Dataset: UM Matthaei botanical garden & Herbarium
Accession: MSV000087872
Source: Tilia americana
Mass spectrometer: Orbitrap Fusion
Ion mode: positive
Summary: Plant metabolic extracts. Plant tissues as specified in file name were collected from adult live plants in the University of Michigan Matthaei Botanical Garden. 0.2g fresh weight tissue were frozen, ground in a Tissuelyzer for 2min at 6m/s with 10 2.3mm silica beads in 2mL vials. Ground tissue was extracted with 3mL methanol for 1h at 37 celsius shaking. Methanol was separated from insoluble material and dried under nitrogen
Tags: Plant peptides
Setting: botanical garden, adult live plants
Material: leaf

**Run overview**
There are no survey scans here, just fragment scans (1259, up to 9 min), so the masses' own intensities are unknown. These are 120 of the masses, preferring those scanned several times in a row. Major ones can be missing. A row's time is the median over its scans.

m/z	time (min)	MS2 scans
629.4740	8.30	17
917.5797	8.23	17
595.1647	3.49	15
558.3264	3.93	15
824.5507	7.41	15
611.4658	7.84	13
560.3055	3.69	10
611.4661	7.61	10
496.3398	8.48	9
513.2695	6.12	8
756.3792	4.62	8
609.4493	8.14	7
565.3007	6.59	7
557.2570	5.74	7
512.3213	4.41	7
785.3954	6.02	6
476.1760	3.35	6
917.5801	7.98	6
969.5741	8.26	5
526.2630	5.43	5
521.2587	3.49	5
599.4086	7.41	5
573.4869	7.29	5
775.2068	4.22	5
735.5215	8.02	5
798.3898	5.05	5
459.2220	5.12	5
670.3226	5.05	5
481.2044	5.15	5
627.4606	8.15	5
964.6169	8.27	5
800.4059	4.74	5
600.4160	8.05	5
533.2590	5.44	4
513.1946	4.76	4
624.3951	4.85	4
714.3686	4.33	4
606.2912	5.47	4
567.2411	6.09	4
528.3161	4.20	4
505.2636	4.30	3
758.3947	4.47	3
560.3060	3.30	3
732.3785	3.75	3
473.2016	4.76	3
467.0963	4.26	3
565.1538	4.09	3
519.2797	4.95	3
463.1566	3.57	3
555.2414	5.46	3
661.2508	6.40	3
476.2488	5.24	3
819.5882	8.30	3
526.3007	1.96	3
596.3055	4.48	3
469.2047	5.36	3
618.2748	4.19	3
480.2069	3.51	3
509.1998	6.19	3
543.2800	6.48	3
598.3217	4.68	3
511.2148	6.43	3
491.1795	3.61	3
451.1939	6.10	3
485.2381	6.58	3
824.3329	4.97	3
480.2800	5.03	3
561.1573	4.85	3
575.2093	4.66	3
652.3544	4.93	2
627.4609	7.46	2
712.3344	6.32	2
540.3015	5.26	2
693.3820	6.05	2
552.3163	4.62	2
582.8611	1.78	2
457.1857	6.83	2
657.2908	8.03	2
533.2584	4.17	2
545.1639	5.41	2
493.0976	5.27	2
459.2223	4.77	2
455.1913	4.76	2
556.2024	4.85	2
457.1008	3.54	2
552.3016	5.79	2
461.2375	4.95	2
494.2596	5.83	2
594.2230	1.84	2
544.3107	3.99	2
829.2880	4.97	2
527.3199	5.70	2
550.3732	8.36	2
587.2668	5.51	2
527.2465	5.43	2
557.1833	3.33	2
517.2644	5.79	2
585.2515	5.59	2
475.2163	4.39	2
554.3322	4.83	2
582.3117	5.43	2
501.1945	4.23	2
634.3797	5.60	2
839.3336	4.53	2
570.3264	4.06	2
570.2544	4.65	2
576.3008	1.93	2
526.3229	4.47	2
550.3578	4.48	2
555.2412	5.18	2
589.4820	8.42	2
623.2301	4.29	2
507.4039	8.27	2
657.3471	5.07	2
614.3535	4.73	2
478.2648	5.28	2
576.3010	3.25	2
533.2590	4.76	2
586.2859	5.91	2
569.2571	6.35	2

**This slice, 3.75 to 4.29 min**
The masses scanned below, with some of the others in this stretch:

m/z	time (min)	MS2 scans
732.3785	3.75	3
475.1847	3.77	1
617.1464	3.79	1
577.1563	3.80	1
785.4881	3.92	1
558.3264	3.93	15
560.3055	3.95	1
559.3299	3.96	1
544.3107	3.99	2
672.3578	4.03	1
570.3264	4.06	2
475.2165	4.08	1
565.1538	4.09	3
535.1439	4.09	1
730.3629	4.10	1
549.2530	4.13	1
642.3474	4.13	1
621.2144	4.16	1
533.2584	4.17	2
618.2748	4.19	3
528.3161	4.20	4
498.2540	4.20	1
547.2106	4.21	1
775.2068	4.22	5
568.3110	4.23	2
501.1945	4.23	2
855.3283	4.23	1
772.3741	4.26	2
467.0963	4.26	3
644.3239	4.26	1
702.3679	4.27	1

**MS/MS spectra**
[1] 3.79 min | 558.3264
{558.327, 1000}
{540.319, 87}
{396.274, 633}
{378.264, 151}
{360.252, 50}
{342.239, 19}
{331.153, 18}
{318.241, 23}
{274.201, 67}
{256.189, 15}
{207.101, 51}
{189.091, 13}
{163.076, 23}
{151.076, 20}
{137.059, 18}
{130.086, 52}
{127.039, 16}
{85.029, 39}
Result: Tentative composition C28H48NO10+.
Peak assignments: 85.029 C4H5O2+; 130.086 C6H12NO2+; 207.101 C12H15O3+; 274.201 C14H28NO4+; 360.252 C22H34NO3+; 378.264 C22H36NO4+; 396.274 C22H38NO5+; 540.319 C28H46NO9+ (loss of H2O); 558.327 C28H48NO10+ (precursor)

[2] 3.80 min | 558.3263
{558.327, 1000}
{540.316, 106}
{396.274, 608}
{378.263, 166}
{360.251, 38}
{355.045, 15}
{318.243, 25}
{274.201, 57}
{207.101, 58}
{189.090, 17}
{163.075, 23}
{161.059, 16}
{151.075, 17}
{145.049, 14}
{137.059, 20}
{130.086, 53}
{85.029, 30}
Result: Tentative composition C28H48NO10+.
Peak assignments: 85.029 C4H5O2+; 130.086 C6H12NO2+; 207.101 C12H15O3+; 274.201 C14H28NO4+; 318.243 C20H32NO2+; 378.263 C22H36NO4+; 396.274 C22H38NO5+; 540.316 C28H46NO9+ (loss of H2O); 558.327 C28H48NO10+ (precursor)

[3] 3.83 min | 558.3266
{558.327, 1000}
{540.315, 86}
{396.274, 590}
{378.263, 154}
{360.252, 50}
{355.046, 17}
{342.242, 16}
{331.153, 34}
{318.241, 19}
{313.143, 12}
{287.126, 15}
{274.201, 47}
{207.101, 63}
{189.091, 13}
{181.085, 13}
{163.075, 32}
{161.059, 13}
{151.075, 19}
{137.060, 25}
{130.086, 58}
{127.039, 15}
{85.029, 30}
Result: Tentative composition C28H48NO10+.
Peak assignments: 85.029 C4H5O2+; 130.086 C6H12NO2+; 137.060 C8H9O2+; 163.075 C10H11O2+; 207.101 C12H15O3+; 274.201 C14H28NO4+; 360.252 C22H34NO3+; 378.263 C22H36NO4+; 396.274 C22H38NO5+; 540.315 C28H46NO9+ (loss of H2O); 558.327 C28H48NO10+ (precursor)

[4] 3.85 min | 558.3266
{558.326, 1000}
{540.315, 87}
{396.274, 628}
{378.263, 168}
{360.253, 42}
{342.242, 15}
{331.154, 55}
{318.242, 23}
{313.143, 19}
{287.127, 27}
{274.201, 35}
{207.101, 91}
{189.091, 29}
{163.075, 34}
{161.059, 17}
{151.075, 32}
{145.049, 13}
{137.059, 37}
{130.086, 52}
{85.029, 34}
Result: Tentative composition C28H48NO10+.
Peak assignments: 85.029 C4H5O2+; 130.086 C6H12NO2+; 137.059 C8H9O2+; 151.075 C9H11O2+; 163.075 C10H11O2+; 189.091 C12H13O2+; 207.101 C12H15O3+; 274.201 C14H28NO4+; 287.127 C17H19O4+; 360.253 C22H34NO3+; 378.263 C22H36NO4+; 396.274 C22H38NO5+; 540.315 C28H46NO9+ (loss of H2O); 558.326 C28H48NO10+ (precursor)

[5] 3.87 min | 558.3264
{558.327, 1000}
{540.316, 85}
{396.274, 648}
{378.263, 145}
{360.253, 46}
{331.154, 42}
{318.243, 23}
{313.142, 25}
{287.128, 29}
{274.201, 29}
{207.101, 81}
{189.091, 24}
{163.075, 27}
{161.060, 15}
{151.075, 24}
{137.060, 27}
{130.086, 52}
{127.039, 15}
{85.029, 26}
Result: Tentative composition C28H48NO10+.
Peak assignments: 130.086 C6H12NO2+; 137.060 C8H9O2+; 163.075 C10H11O2+; 207.101 C12H15O3+; 274.201 C14H28NO4+; 287.128 C17H19O4+; 360.253 C22H34NO3+; 378.263 C22H36NO4+; 396.274 C22H38NO5+; 540.316 C28H46NO9+ (loss of H2O); 558.327 C28H48NO10+ (precursor)

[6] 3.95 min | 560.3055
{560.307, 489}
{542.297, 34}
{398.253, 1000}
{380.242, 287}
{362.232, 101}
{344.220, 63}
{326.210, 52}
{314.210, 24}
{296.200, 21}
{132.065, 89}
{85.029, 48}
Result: Ion C27H46NO11+, likely [M+H]+ of C27H45NO11; structure open.
Chance of each structure for C27H45NO11 [M+H]+: OCC1NC(C(O)CCCCCCC(O)C(O)Cc2ccccc2)C(OC2OC(CO)C(O)C(O)C2O)C1O (in silico): 0.07; OCC1NC(C(O)CCCCCCC(O)C(O)Cc2ccccc2)C(O)C1OC1OC(CO)C(O)C(O)C1O (in silico): 0.04; none of these: 0.89
Peak assignments: 85.029 C4H5O2+; 132.065 C5H10NO3+; 362.232 C21H32NO4+; 380.242 C21H34NO5+; 398.253 C21H36NO6+; 560.307 C27H46NO11+ (precursor)

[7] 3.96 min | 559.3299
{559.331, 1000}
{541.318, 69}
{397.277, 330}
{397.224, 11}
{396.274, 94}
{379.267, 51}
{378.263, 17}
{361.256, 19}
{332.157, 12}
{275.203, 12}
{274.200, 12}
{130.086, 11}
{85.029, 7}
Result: Precursor loses H2O to 541.318, C6H10O5 to 397.277, C6H12O6 to 379.267. No confident formula. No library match.

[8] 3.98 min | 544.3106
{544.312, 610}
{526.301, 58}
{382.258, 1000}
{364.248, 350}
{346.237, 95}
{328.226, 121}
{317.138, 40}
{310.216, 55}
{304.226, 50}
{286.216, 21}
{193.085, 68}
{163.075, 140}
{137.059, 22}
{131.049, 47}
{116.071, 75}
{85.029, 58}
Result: Tentative composition C27H46NO10+.
Peak assignments: 85.029 C4H5O2+; 116.071 C5H10NO2+; 131.049 C9H7O+; 163.075 C10H11O2+; 193.085 C11H13O3+; 304.226 C19H30NO2+; 346.237 C21H32NO3+; 364.248 C21H34NO4+; 382.258 C21H36NO5+; 526.301 C27H44NO9+ (loss of H2O); 544.312 C27H46NO10+ (precursor)

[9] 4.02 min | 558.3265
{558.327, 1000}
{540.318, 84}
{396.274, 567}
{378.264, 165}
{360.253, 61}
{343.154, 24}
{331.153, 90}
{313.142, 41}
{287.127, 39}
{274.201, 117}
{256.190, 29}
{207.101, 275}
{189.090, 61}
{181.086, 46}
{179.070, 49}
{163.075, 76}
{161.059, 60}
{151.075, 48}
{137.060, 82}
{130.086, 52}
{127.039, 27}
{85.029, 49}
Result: Tentative composition C28H48NO10+.
Peak assignments: 85.029 C4H5O2+; 127.039 C6H7O3+; 130.086 C6H12NO2+; 137.060 C8H9O2+; 151.075 C9H11O2+; 161.059 C10H9O2+; 163.075 C10H11O2+; 179.070 C10H11O3+; 181.086 C10H13O3+; 189.090 C12H13O2+; 207.101 C12H15O3+; 256.190 C14H26NO3+; 274.201 C14H28NO4+; 287.127 C17H19O4+; 360.253 C22H34NO3+; 378.264 C22H36NO4+; 396.274 C22H38NO5+; 540.318 C28H46NO9+ (loss of H2O); 558.327 C28H48NO10+ (precursor)

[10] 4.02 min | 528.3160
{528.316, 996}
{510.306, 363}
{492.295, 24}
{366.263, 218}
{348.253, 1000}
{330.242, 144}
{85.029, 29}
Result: Tentative composition C27H46NO9+.
Peak assignments: 330.242 C21H32NO2+; 348.253 C21H34NO3+; 366.263 C21H36NO4+; 510.306 C27H44NO8+ (loss of H2O); 528.316 C27H46NO9+ (precursor)

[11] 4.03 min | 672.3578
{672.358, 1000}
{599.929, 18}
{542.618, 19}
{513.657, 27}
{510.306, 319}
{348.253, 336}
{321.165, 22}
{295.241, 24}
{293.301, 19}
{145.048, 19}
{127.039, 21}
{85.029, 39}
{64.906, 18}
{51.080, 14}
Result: Precursor loses C6H10O5 to 510.306, C12H20O10 to 348.253. Small ions: 85.029 C4H5O2+. Candidate ion formulas, none certain: C33H54NO13+, score 0.47. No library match.

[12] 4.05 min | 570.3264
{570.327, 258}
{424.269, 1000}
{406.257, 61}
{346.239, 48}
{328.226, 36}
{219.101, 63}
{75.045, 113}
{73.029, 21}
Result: Tentative composition C29H48NO10+.
Peak assignments: 75.045 C3H7O2+; 219.101 C13H15O3+; 346.239 C21H32NO3+; 406.257 C23H36NO5+; 424.269 C23H38NO6+; 570.327 C29H48NO10+ (precursor)

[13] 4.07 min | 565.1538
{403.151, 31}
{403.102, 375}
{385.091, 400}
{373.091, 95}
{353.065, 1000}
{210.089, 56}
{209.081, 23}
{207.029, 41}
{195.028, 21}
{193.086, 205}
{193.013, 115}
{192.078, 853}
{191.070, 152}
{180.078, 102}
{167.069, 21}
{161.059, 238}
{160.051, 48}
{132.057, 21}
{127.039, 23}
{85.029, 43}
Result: Ion C26H29O14+, likely [M+H]+ of C26H28O14; structure open. Class: Coumarinolignans.
Peak assignments: 85.029 C4H5O2+; 161.059 C10H9O2+; 180.078 C10H12O3+•; 191.070 C11H11O3+; 192.078 C11H12O3+•; 193.013 C9H5O5+; 193.086 C11H13O3+; 207.029 C10H7O5+; 353.065 C19H13O7+; 373.091 C19H17O8+; 385.091 C20H17O8+; 403.102 C20H19O9+

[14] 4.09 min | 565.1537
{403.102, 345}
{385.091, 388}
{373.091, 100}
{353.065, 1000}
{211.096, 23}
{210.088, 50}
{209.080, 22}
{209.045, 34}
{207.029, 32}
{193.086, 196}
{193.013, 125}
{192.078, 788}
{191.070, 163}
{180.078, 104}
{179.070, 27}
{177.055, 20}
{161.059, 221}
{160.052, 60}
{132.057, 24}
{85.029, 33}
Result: Ion C26H29O14+, likely [M+H]+ of C26H28O14; structure open. Class: Coumarinolignans.
Peak assignments: 161.059 C10H9O2+; 180.078 C10H12O3+•; 191.070 C11H11O3+; 192.078 C11H12O3+•; 193.013 C9H5O5+; 193.086 C11H13O3+; 353.065 C19H13O7+; 373.091 C19H17O8+; 385.091 C20H17O8+; 403.102 C20H19O9+

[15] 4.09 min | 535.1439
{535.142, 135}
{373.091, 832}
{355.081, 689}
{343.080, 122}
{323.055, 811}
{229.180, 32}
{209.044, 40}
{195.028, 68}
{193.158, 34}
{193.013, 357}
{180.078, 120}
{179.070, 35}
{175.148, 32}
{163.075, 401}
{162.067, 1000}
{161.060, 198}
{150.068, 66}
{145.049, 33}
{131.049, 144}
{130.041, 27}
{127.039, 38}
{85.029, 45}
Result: Ion C25H27O13+, likely [M+H]+ of C25H26O13; structure open. Class: Coumarinolignans.
Peak assignments: 85.029 C4H5O2+; 131.049 C9H7O+; 161.060 C10H9O2+; 162.067 C10H10O2+•; 163.075 C10H11O2+; 180.078 C10H12O3+•; 193.013 C9H5O5+; 195.028 C9H7O5+; 323.055 C18H11O6+; 343.080 C18H15O7+; 355.081 C19H15O7+; 373.091 C19H17O8+; 535.142 C25H27O13+ (precursor)

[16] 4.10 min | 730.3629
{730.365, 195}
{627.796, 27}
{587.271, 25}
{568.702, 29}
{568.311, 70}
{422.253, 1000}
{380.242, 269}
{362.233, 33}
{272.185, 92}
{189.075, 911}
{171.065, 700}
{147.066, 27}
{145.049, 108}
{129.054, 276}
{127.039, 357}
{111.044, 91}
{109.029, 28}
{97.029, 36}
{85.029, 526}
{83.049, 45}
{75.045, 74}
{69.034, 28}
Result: Tentative composition C35H56NO15+. This scan alone may not settle the call.
Peak assignments: 75.045 C3H7O2+; 83.049 C5H7O+; 85.029 C4H5O2+; 111.044 C6H7O2+; 127.039 C6H7O3+; 129.054 C6H9O3+; 145.049 C6H9O4+; 171.065 C8H11O4+; 189.075 C8H13O5+; 272.185 C14H26NO4+; 380.242 C21H34NO5+; 422.253 C23H36NO6+; 568.311 C29H46NO10+; 730.365 C35H56NO15+ (precursor)

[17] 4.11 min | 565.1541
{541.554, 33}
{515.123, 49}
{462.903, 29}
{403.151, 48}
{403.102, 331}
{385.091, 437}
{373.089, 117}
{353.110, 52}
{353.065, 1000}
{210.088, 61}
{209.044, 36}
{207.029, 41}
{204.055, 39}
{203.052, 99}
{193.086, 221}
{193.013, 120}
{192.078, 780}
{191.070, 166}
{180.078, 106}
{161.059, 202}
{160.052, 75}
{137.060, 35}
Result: Ion C26H29O14+, likely [M+H]+ of C26H28O14; structure open.
Peak assignments: 161.059 C10H9O2+; 180.078 C10H12O3+•; 191.070 C11H11O3+; 192.078 C11H12O3+•; 193.013 C9H5O5+; 193.086 C11H13O3+; 207.029 C10H7O5+; 353.065 C19H13O7+; 385.091 C20H17O8+; 403.102 C20H19O9+

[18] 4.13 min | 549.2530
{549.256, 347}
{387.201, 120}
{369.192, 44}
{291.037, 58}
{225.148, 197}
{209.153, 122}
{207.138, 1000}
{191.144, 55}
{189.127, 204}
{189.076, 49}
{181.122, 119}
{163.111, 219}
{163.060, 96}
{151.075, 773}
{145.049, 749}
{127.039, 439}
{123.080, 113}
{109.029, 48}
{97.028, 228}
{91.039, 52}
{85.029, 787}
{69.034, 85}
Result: The ion is C25H41O13+.
Peak assignments: 69.034 C4H5O+; 85.029 C4H5O2+; 91.039 C3H7O3+; 97.028 C5H5O2+; 109.029 C6H5O2+; 123.080 C8H11O+; 127.039 C6H7O3+; 145.049 C6H9O4+; 151.075 C9H11O2+; 163.060 C6H11O5+; 163.111 C11H15O+; 181.122 C11H17O2+; 189.076 C8H13O5+; 189.127 C13H17O+; 191.144 C13H19O+; 207.138 C13H19O2+; 209.153 C13H21O2+; 225.148 C13H21O3+; 369.192 C19H29O7+; 387.201 C19H31O8+; 549.256 C25H41O13+ (precursor)

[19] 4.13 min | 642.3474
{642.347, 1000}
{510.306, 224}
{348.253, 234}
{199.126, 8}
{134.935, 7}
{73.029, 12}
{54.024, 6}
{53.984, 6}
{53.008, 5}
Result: Precursor loses C5H8O4 to 510.306. Small ions: 73.029 C3H5O2+. Candidate ion formulas, none certain: C32H52NO12+, score 0.37. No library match.

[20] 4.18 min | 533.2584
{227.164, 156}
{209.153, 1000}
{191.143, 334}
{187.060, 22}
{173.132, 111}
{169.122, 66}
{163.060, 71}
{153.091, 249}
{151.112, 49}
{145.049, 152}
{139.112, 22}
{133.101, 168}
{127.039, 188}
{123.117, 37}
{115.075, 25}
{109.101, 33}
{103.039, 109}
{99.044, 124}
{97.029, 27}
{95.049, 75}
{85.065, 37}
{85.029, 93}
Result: The ion is C25H41O12+. Class: Saccharolipids.
Peak assignments: 85.029 C4H5O2+; 95.049 C6H7O+; 99.044 C5H7O2+; 103.039 C4H7O3+; 127.039 C6H7O3+; 133.101 C10H13+; 145.049 C6H9O4+; 151.112 C10H15O+; 153.091 C9H13O2+; 163.060 C6H11O5+; 169.122 C10H17O2+; 173.132 C13H17+; 191.143 C13H19O+; 209.153 C13H21O2+; 227.164 C13H23O3+

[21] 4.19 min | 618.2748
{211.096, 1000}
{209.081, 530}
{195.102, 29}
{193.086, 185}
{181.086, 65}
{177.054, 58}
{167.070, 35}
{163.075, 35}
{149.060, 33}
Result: Ion C28H44NO14+, likely [M+NH4]+ of C28H40O14; structure open. Class: Lignan glycosides.
Chance of each structure for C28H40O14 [M+NH4]+: COc1cc(C(OC2OC(CO)C(O)C(O)C2O)C(CO)Oc2c(OC)cc(CCCO)cc2OC)cc(OC)c1O (in silico): 0.06; COc1cc(CCCO)cc(OC)c1OC(CO)C(O)c1cc(OC)c(OC2OC(CO)C(O)C(O)C2O)c(OC)c1 (in silico): 0.04; COc1cc(C(O)C(COC2OC(CO)C(O)C(O)C2O)Oc2c(OC)cc(CCCO)cc2OC)cc(OC)c1O (in silico): 0.03; none of these: 0.87
Peak assignments: 177.054 C10H9O3+; 181.086 C10H13O3+; 193.086 C11H13O3+; 209.081 C11H13O4+; 211.096 C11H15O4+

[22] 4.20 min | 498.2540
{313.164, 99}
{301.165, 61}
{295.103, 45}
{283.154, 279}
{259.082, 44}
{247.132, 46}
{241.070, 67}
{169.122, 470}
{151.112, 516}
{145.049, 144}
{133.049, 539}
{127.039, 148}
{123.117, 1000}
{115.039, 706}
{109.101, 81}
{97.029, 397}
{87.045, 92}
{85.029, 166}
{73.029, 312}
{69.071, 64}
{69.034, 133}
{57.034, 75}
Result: Ion C21H40NO12+, likely [M+NH4]+ of C21H36O12; structure open.
Peak assignments: 57.034 C3H5O+; 69.034 C4H5O+; 69.071 C5H9+; 73.029 C3H5O2+; 85.029 C4H5O2+; 87.045 C4H7O2+; 97.029 C5H5O2+; 109.101 C8H13+; 115.039 C5H7O3+; 123.117 C9H15+; 127.039 C6H7O3+; 133.049 C5H9O4+; 145.049 C6H9O4+; 151.112 C10H15O+; 169.122 C10H17O2+; 241.070 C11H13O6+; 247.132 C15H19O3+; 259.082 C11H15O7+; 295.103 C11H19O9+; 301.165 C15H25O6+

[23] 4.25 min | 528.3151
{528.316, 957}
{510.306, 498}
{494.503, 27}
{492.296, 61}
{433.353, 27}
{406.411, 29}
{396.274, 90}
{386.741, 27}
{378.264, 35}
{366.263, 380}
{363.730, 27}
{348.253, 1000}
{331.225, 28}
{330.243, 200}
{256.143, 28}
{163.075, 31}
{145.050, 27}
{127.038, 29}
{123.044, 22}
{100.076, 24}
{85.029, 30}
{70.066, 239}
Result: Tentative composition C27H46NO9+.
Peak assignments: 70.066 C4H8N+; 330.243 C21H32NO2+; 348.253 C21H34NO3+; 366.263 C21H36NO4+; 396.274 C22H38NO5+; 492.296 C27H42NO7+ (loss of 2 H2O); 510.306 C27H44NO8+ (loss of H2O); 528.316 C27H46NO9+ (precursor)

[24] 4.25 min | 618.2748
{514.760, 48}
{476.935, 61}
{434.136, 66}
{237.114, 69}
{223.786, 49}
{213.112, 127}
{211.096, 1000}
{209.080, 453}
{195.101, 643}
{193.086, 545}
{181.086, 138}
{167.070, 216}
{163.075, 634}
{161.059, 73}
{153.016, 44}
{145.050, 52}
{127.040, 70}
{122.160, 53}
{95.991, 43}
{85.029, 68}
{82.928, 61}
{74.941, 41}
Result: Ion C28H44NO14+, likely [M+NH4]+ of C28H40O14; structure open. Class: Lignan glycosides.
Chance of each structure for C28H40O14 [M+NH4]+: COc1cc(C(OC2OC(CO)C(O)C(O)C2O)C(CO)Oc2c(OC)cc(CCCO)cc2OC)cc(OC)c1O (in silico): 0.06; COc1cc(CCCO)cc(OC)c1OC(CO)C(O)c1cc(OC)c(OC2OC(CO)C(O)C(O)C2O)c(OC)c1 (in silico): 0.04; COc1cc(C(O)C(COC2OC(CO)C(O)C(O)C2O)Oc2c(OC)cc(CCCO)cc2OC)cc(OC)c1O (in silico): 0.03; none of these: 0.87
Peak assignments: 85.029 C4H5O2+; 127.040 C6H7O3+; 145.050 C6H9O4+; 161.059 C10H9O2+; 163.075 C10H11O2+; 167.070 C9H11O3+; 181.086 C10H13O3+; 193.086 C11H13O3+; 195.101 C11H15O3+; 209.080 C11H13O4+; 211.096 C11H15O4+; 213.112 C11H17O4+

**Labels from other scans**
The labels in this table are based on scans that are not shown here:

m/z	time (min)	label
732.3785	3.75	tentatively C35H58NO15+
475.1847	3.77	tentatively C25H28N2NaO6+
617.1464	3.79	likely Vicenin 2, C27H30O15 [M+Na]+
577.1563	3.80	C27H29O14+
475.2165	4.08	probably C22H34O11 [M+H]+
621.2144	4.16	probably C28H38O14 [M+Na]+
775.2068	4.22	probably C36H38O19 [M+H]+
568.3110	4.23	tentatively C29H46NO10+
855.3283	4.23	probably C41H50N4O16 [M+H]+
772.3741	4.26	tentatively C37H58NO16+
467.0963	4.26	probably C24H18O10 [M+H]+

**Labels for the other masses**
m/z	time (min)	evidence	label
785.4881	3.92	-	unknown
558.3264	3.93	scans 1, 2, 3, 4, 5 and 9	tentatively C28H48NO10+
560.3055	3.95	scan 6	probably C27H45NO11 [M+H]+
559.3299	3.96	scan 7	unknown
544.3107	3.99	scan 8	tentatively C27H46NO10+
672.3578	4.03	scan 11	unknown
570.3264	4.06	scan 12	tentatively C29H48NO10+
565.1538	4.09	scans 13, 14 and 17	probably C26H28O14 [M+H]+
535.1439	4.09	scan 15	probably C25H26O13 [M+H]+
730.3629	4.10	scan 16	tentatively C35H56NO15+
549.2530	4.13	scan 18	C25H41O13+
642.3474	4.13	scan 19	unknown
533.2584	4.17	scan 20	C25H41O12+
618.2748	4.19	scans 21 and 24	probably C28H40O14 [M+NH4]+
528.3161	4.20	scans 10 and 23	tentatively C27H46NO9+
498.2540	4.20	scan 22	probably C21H36O12 [M+NH4]+
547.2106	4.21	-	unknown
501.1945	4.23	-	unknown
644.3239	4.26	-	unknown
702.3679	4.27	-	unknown